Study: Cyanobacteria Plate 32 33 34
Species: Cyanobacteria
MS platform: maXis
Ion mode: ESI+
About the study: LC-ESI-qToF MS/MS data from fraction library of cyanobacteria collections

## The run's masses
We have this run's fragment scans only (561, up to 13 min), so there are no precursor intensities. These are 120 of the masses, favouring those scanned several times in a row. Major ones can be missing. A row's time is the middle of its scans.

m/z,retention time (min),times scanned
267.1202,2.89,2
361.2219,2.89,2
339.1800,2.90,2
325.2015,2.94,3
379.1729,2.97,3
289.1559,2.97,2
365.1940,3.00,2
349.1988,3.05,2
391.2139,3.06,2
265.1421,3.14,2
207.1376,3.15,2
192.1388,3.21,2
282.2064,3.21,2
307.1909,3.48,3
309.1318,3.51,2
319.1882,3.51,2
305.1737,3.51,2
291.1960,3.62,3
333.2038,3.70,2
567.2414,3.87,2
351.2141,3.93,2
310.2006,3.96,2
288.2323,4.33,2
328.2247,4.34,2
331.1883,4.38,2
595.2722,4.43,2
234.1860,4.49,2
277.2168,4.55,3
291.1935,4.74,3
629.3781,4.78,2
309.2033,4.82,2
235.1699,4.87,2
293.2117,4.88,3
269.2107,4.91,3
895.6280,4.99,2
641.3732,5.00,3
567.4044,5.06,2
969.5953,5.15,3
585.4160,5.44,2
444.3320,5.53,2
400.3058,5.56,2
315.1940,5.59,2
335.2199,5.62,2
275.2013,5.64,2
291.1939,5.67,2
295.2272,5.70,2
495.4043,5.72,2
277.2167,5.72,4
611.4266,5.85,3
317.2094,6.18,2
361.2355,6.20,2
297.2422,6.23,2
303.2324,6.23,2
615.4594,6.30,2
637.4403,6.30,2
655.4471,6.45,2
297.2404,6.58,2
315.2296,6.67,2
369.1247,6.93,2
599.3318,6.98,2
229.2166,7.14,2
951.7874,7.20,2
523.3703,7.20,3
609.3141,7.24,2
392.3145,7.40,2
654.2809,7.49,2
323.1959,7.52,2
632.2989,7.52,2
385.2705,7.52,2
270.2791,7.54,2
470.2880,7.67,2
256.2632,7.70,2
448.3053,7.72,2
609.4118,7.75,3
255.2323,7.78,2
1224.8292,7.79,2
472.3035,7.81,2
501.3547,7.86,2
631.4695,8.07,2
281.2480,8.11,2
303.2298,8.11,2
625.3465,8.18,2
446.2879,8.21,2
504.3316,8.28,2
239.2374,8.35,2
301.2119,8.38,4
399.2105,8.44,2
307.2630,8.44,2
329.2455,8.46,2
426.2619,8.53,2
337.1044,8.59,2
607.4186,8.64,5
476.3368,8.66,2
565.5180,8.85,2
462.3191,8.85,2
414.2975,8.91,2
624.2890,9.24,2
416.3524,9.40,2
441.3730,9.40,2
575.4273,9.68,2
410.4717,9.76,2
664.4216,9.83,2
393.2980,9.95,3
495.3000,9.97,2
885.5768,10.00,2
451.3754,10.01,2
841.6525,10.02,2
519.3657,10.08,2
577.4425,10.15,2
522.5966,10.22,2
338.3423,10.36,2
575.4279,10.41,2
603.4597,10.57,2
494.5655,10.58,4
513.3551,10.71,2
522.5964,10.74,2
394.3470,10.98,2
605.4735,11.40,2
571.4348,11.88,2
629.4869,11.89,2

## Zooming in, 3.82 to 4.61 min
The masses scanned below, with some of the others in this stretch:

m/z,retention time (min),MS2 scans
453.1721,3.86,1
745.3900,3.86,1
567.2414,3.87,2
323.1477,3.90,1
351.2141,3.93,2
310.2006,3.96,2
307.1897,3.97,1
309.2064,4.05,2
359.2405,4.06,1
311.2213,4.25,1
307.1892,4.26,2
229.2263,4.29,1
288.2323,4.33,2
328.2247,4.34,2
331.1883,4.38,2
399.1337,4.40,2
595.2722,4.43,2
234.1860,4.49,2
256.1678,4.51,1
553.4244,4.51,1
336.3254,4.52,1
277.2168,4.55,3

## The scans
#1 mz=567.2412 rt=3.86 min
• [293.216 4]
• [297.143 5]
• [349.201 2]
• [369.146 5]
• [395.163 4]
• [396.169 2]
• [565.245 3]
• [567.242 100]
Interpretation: Ion formula probably C26H40NaO12+. Another ion of the same compound would help confirm this.

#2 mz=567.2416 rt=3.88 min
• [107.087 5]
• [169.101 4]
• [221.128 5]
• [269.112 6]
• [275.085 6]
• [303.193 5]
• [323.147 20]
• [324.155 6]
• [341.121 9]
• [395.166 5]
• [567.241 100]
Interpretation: Ion formula probably C26H40NaO12+. (p = 0.51).
Annotated peaks:
  169.101 C13H13+
  303.193 C17H28NaO3+
  395.166 C18H28NaO8+
  567.241 C26H40NaO12+ (precursor)

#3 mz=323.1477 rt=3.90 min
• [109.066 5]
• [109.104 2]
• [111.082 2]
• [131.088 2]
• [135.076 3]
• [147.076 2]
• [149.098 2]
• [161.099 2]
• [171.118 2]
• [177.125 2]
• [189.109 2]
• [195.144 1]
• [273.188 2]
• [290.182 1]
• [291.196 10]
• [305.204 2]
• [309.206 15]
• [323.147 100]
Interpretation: Low-mass fragments fit 171.118 C13H15+. No formula scored well. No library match.

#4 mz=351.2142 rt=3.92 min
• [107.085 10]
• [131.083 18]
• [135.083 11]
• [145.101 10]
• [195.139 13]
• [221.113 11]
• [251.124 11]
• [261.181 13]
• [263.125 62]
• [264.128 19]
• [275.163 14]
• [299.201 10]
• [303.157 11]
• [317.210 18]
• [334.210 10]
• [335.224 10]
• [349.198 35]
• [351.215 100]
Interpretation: Ion formula probably C18H32NaO5+. Another ion of the same compound would help confirm this. (p = 0.56).
Annotated peaks:
  107.085 C8H11+
  145.101 C11H13+
  195.139 C12H19O2+
  251.124 C12H20NaO4+
  261.181 C15H26NaO2+ loss of C3H6O3
  263.125 C13H20NaO4+ loss of C5H12O
  351.215 C18H32NaO5+ (precursor)

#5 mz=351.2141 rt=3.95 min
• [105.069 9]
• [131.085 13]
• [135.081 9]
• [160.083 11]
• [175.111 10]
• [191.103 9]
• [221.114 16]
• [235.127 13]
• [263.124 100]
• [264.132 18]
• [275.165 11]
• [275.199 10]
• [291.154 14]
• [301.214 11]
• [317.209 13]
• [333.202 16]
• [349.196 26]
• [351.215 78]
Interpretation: Precursor loses H2O to 333.202. Low-mass fragments fit 135.081 C9H11O+, 131.085 C10H11+. No formula scored well. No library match.

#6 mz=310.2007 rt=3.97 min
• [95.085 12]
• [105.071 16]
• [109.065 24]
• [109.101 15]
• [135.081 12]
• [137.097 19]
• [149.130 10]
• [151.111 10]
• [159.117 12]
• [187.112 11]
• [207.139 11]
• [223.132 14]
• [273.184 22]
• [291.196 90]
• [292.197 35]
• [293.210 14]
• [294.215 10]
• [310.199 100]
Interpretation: Ion formula probably C17H28NO4+.

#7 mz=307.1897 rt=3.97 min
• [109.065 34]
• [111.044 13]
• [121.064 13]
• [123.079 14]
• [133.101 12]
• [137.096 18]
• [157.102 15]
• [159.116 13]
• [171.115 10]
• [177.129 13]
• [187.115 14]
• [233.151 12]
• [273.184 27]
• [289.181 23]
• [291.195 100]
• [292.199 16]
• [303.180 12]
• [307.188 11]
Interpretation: Ion formula probably C18H27O4+.

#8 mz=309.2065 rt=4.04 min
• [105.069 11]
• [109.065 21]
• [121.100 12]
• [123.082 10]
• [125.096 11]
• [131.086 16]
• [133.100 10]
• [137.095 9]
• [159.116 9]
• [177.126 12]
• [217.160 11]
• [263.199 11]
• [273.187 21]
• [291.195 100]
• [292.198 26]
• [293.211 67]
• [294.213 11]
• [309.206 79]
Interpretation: Composition C18H29O4+; not identified further. (p = 0.99).
Annotated peaks:
  105.069 C8H9+
  109.065 C7H9O+
  121.100 C9H13+
  125.096 C8H13O+
  131.086 C10H11+
  133.100 C10H13+
  159.116 C12H15+
  177.126 C12H17O+
  217.160 C15H21O+ loss of C3H8O3
  263.199 C17H27O2+ loss of CH2O2
  291.195 C18H27O3+ loss of H2O
  309.206 C18H29O4+ (precursor)

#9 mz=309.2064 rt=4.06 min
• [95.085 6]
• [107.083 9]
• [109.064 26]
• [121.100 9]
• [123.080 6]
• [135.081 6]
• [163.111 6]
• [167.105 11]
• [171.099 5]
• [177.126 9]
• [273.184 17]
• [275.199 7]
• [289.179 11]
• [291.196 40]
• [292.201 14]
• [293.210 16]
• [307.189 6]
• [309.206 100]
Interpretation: Composition C18H29O4+; not identified further. (p = 0.99).
Annotated peaks:
  95.085 C7H11+
  109.064 C7H9O+
  123.080 C8H11O+
  135.081 C9H11O+
  163.111 C11H15O+
  177.126 C12H17O+
  273.184 C18H25O2+ loss of 2 H2O
  291.196 C18H27O3+ loss of H2O
  309.206 C18H29O4+ (precursor)

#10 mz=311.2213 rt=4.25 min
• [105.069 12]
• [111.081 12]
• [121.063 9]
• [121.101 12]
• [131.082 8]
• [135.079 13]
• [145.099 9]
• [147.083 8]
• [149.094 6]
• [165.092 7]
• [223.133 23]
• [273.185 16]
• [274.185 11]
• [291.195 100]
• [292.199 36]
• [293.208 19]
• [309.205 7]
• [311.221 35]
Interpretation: Composition C18H31O4+; not identified further.

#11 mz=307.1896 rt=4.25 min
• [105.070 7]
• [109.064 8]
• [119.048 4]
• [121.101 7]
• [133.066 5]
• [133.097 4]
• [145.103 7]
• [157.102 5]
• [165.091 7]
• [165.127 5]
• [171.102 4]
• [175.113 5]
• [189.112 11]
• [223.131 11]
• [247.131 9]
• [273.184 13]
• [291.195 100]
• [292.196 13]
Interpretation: Ion formula probably C16H28NaO4+. A better scan would help confirm this.

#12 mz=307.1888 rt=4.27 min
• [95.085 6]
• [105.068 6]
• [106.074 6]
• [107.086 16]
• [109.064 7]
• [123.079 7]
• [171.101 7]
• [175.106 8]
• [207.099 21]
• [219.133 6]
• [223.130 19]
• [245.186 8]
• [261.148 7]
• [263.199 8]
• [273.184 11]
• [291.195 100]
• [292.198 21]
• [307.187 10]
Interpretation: Ion formula probably C16H28NaO4+. A better scan would help confirm this.

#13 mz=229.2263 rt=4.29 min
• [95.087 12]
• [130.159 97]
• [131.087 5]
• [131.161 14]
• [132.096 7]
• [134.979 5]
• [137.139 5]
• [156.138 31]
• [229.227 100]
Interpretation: Low-mass fragments fit 130.159 C8H20N+. Ranked ion formulas (unconfirmed): C13H29N2O+ 0.09. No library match.

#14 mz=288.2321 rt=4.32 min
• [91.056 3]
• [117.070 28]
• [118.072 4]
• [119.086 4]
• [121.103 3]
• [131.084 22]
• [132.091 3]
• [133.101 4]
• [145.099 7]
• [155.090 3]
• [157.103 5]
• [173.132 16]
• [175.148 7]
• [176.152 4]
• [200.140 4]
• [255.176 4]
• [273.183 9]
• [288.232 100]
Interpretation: Composition C19H30NO+; not identified further. A better scan would help confirm this.

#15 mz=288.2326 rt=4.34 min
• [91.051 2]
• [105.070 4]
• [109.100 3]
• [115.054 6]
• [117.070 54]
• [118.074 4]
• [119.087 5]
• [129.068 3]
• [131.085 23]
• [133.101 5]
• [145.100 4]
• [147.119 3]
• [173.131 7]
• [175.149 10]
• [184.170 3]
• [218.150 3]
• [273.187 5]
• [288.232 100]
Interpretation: Composition C19H30NO+; not identified further. (p = 1.00).
Annotated peaks:
  105.070 C8H9+
  115.054 C9H7+
  117.070 C9H9+
  119.087 C9H11+
  131.085 C10H11+
  133.101 C10H13+
  175.149 C13H19+
  184.170 C11H22NO+
  288.232 C19H30NO+ (precursor)

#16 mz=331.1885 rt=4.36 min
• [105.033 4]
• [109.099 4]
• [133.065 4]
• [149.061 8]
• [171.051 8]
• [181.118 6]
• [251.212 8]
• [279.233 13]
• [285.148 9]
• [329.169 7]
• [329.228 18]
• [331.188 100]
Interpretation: Ion formula probably C18H28NaO4+. A better scan would help confirm this.

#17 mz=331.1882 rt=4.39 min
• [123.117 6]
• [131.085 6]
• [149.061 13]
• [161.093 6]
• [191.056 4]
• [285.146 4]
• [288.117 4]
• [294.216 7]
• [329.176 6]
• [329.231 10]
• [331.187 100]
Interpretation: Ion formula probably C18H28NaO4+. (p = 0.51).
Annotated peaks:
  123.117 C9H15+
  131.085 C10H11+
  149.061 C9H9O2+
  161.093 C9H14NaO+
  285.146 C16H22NaO3+ loss of C2H6O
  331.187 C18H28NaO4+ (precursor)

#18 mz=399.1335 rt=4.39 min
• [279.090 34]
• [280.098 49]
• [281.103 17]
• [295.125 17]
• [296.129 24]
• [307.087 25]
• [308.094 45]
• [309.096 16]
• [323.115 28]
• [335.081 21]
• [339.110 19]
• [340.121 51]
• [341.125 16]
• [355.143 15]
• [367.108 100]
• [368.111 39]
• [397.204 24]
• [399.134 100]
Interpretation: Likely formula C24H18N2O4 ([M+H]+, ion C24H19N2O4+). (p = 0.95).
Annotated peaks:
  279.090 C20H11N2+
  280.098 C17H14NO3+
  307.087 C21H11N2O+ loss of C3H8O3
  308.094 C21H12N2O+•
  340.121 C22H16N2O2+•
  355.143 C23H19N2O2+ loss of CO2
  367.108 C23H15N2O3+ loss of CH4O
  399.134 C24H19N2O4+ (precursor)

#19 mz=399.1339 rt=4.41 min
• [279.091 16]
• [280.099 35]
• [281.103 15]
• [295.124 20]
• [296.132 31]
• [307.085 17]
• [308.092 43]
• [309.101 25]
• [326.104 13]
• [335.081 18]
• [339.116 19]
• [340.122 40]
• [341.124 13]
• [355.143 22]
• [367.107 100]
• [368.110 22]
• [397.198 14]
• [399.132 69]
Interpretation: Likely formula C24H18N2O4 ([M+H]+, ion C24H19N2O4+). (p = 0.95).
Annotated peaks:
  279.091 C20H11N2+
  280.099 C20H12N2+•
  295.124 C21H15N2+
  296.132 C21H16N2+•
  307.085 C21H11N2O+ loss of C3H8O3
  308.092 C18H14NO4+ loss of C6H5N
  309.101 C21H13N2O+ loss of C3H6O3
  326.104 C21H14N2O2+•
  340.122 C22H16N2O2+•
  355.143 C23H19N2O2+ loss of CO2
  367.107 C23H15N2O3+ loss of CH4O
  399.132 C24H19N2O4+ (precursor)

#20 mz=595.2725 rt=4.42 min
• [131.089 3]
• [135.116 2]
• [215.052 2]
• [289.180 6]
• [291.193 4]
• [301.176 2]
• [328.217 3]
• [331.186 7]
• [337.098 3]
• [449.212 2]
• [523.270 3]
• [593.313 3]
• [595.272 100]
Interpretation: Ion formula probably C28H44NaO12+. (p = 0.61).
Annotated peaks:
  135.116 C10H15+
  215.052 C7H12NaO6+
  289.180 C18H25O3+
  291.193 C16H28NaO3+
  301.176 C17H26NaO3+
  328.217 C25H28+•
  331.186 C18H28NaO4+
  449.212 C22H34NaO8+
  595.272 C28H44NaO12+ (precursor)

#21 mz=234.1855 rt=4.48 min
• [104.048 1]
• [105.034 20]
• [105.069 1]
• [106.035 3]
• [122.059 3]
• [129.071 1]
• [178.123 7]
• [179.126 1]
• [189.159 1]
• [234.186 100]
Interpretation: [M+H]+ of C15H23NO; best candidate, uncertain: N,N-dibutylbenzamide, CCCCN(CCCC)C(=O)c1ccccc1. (p = 0.51). Likely class: Benzene and substituted derivatives.
Candidates for C15H23NO [M+H]+, with the chance of each:
  N,N-dibutylbenzamide, CCCCN(CCCC)C(=O)c1ccccc1 0.51
  other 0.49
Annotated peaks:
  104.048 C7H6N+
  105.034 C7H5O+
  105.069 C8H9+
  122.059 C7H8NO+
  178.123 C11H16NO+ loss of C4H8
  234.186 C15H24NO+ (precursor)

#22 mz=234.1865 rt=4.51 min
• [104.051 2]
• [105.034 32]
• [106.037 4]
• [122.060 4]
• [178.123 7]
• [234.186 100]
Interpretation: [M+H]+ of C15H23NO; best candidate, uncertain: N,N-dibutylbenzamide, CCCCN(CCCC)C(=O)c1ccccc1. (p = 0.51). Likely class: Benzene and substituted derivatives.
Candidates for C15H23NO [M+H]+, with the chance of each:
  N,N-dibutylbenzamide, CCCCN(CCCC)C(=O)c1ccccc1 0.51
  other 0.49
Annotated peaks:
  105.034 C7H5O+
  122.060 C7H8NO+
  178.123 C11H16NO+ loss of C4H8
  234.186 C15H24NO+ (precursor)

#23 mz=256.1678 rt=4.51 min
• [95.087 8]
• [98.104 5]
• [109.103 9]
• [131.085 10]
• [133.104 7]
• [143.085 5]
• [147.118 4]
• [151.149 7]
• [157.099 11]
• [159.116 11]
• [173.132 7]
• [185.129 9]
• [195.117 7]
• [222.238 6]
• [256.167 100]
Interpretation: Appears at about the same time as scan 21, and together they fit one molecule, C15H23NO, as [M+H]+ there and [M+Na]+ here. That would make the ion C15H23NNaO+.
Annotated peaks:
  131.085 C10H11+
  143.085 C11H11+
  159.116 C12H15+ loss of C3H8NNaO
  173.132 C13H17+ loss of C2H6NNaO
  256.167 C15H23NNaO+ (precursor)

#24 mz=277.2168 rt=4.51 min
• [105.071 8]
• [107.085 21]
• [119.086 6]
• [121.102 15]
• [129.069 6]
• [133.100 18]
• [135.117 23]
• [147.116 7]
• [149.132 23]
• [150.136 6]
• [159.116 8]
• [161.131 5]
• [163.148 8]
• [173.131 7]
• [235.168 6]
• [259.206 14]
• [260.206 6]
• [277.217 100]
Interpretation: Composition C18H29O2+; not identified further. (p = 1.00).
Annotated peaks:
  105.071 C8H9+
  107.085 C8H11+
  119.086 C9H11+
  121.102 C9H13+
  129.069 C10H9+
  133.100 C10H13+
  135.117 C10H15+
  147.116 C11H15+
  149.132 C11H17+
  159.116 C12H15+
  163.148 C12H19+
  235.168 C15H23O2+ loss of C3H6
  259.206 C18H27O+ loss of H2O
  277.217 C18H29O2+ (precursor)

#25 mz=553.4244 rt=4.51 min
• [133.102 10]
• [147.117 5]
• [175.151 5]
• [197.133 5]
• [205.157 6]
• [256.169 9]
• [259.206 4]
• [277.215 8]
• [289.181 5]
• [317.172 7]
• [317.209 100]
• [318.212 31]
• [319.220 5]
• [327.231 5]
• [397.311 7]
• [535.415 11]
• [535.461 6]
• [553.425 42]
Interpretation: Precursor loses H2O to 535.415. Low-mass fragments fit 147.117 C11H15+, 133.102 C10H13+. No formula scored well. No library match.

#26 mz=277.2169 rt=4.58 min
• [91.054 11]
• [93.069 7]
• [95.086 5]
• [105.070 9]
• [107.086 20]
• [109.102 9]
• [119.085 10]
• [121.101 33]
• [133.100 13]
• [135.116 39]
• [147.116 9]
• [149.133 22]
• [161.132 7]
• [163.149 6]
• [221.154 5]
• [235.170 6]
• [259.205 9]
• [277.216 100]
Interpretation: Composition C18H29O2+; not identified further. (p = 1.00).
Annotated peaks:
  91.054 C7H7+
  93.069 C7H9+
  95.086 C7H11+
  105.070 C8H9+
  107.086 C8H11+
  109.102 C8H13+
  119.085 C9H11+
  121.101 C9H13+
  133.100 C10H13+
  135.116 C10H15+
  147.116 C11H15+
  149.133 C11H17+
  161.132 C12H17+
  163.149 C12H19+
  221.154 C14H21O2+ loss of C4H8
  235.170 C15H23O2+ loss of C3H6
  259.205 C18H27O+ loss of H2O
  277.216 C18H29O2+ (precursor)

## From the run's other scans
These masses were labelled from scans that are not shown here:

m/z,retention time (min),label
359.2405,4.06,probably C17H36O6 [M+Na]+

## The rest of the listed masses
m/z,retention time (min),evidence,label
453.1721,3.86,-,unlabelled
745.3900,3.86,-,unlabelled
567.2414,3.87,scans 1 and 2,tentatively C26H40NaO12+
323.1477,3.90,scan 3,unlabelled
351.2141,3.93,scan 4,tentatively C18H32NaO5+
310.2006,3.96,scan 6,tentatively C17H28NO4+
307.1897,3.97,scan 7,tentatively C18H27O4+
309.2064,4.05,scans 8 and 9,C18H29O4+
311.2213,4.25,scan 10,probably C18H31O4+
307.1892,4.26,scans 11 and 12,tentatively C16H28NaO4+
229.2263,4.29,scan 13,unlabelled
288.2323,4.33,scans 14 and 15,probably C19H30NO+
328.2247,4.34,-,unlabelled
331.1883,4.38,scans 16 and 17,tentatively C18H28NaO4+
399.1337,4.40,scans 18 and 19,probably C24H18N2O4 [M+H]+
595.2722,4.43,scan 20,tentatively C28H44NaO12+
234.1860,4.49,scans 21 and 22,"tentatively N,N-dibutylbenzamide, C15H23NO [M+H]+, usually a lab contaminant"
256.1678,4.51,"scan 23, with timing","probably [M+Na]+ of the molecule that gives 234.1860 (tentatively N,N-dibutylbenzamide), usually a lab contaminant"
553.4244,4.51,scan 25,unlabelled
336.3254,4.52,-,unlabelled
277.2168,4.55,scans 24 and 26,C18H29O2+

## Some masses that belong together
- At 4.49 min, 2 masses probably come from one molecule, tentatively N,N-dibutylbenzamide (C15H23NO), usually a lab contaminant: 234.1860 [M+H]+ and 256.1678 [M+Na]+.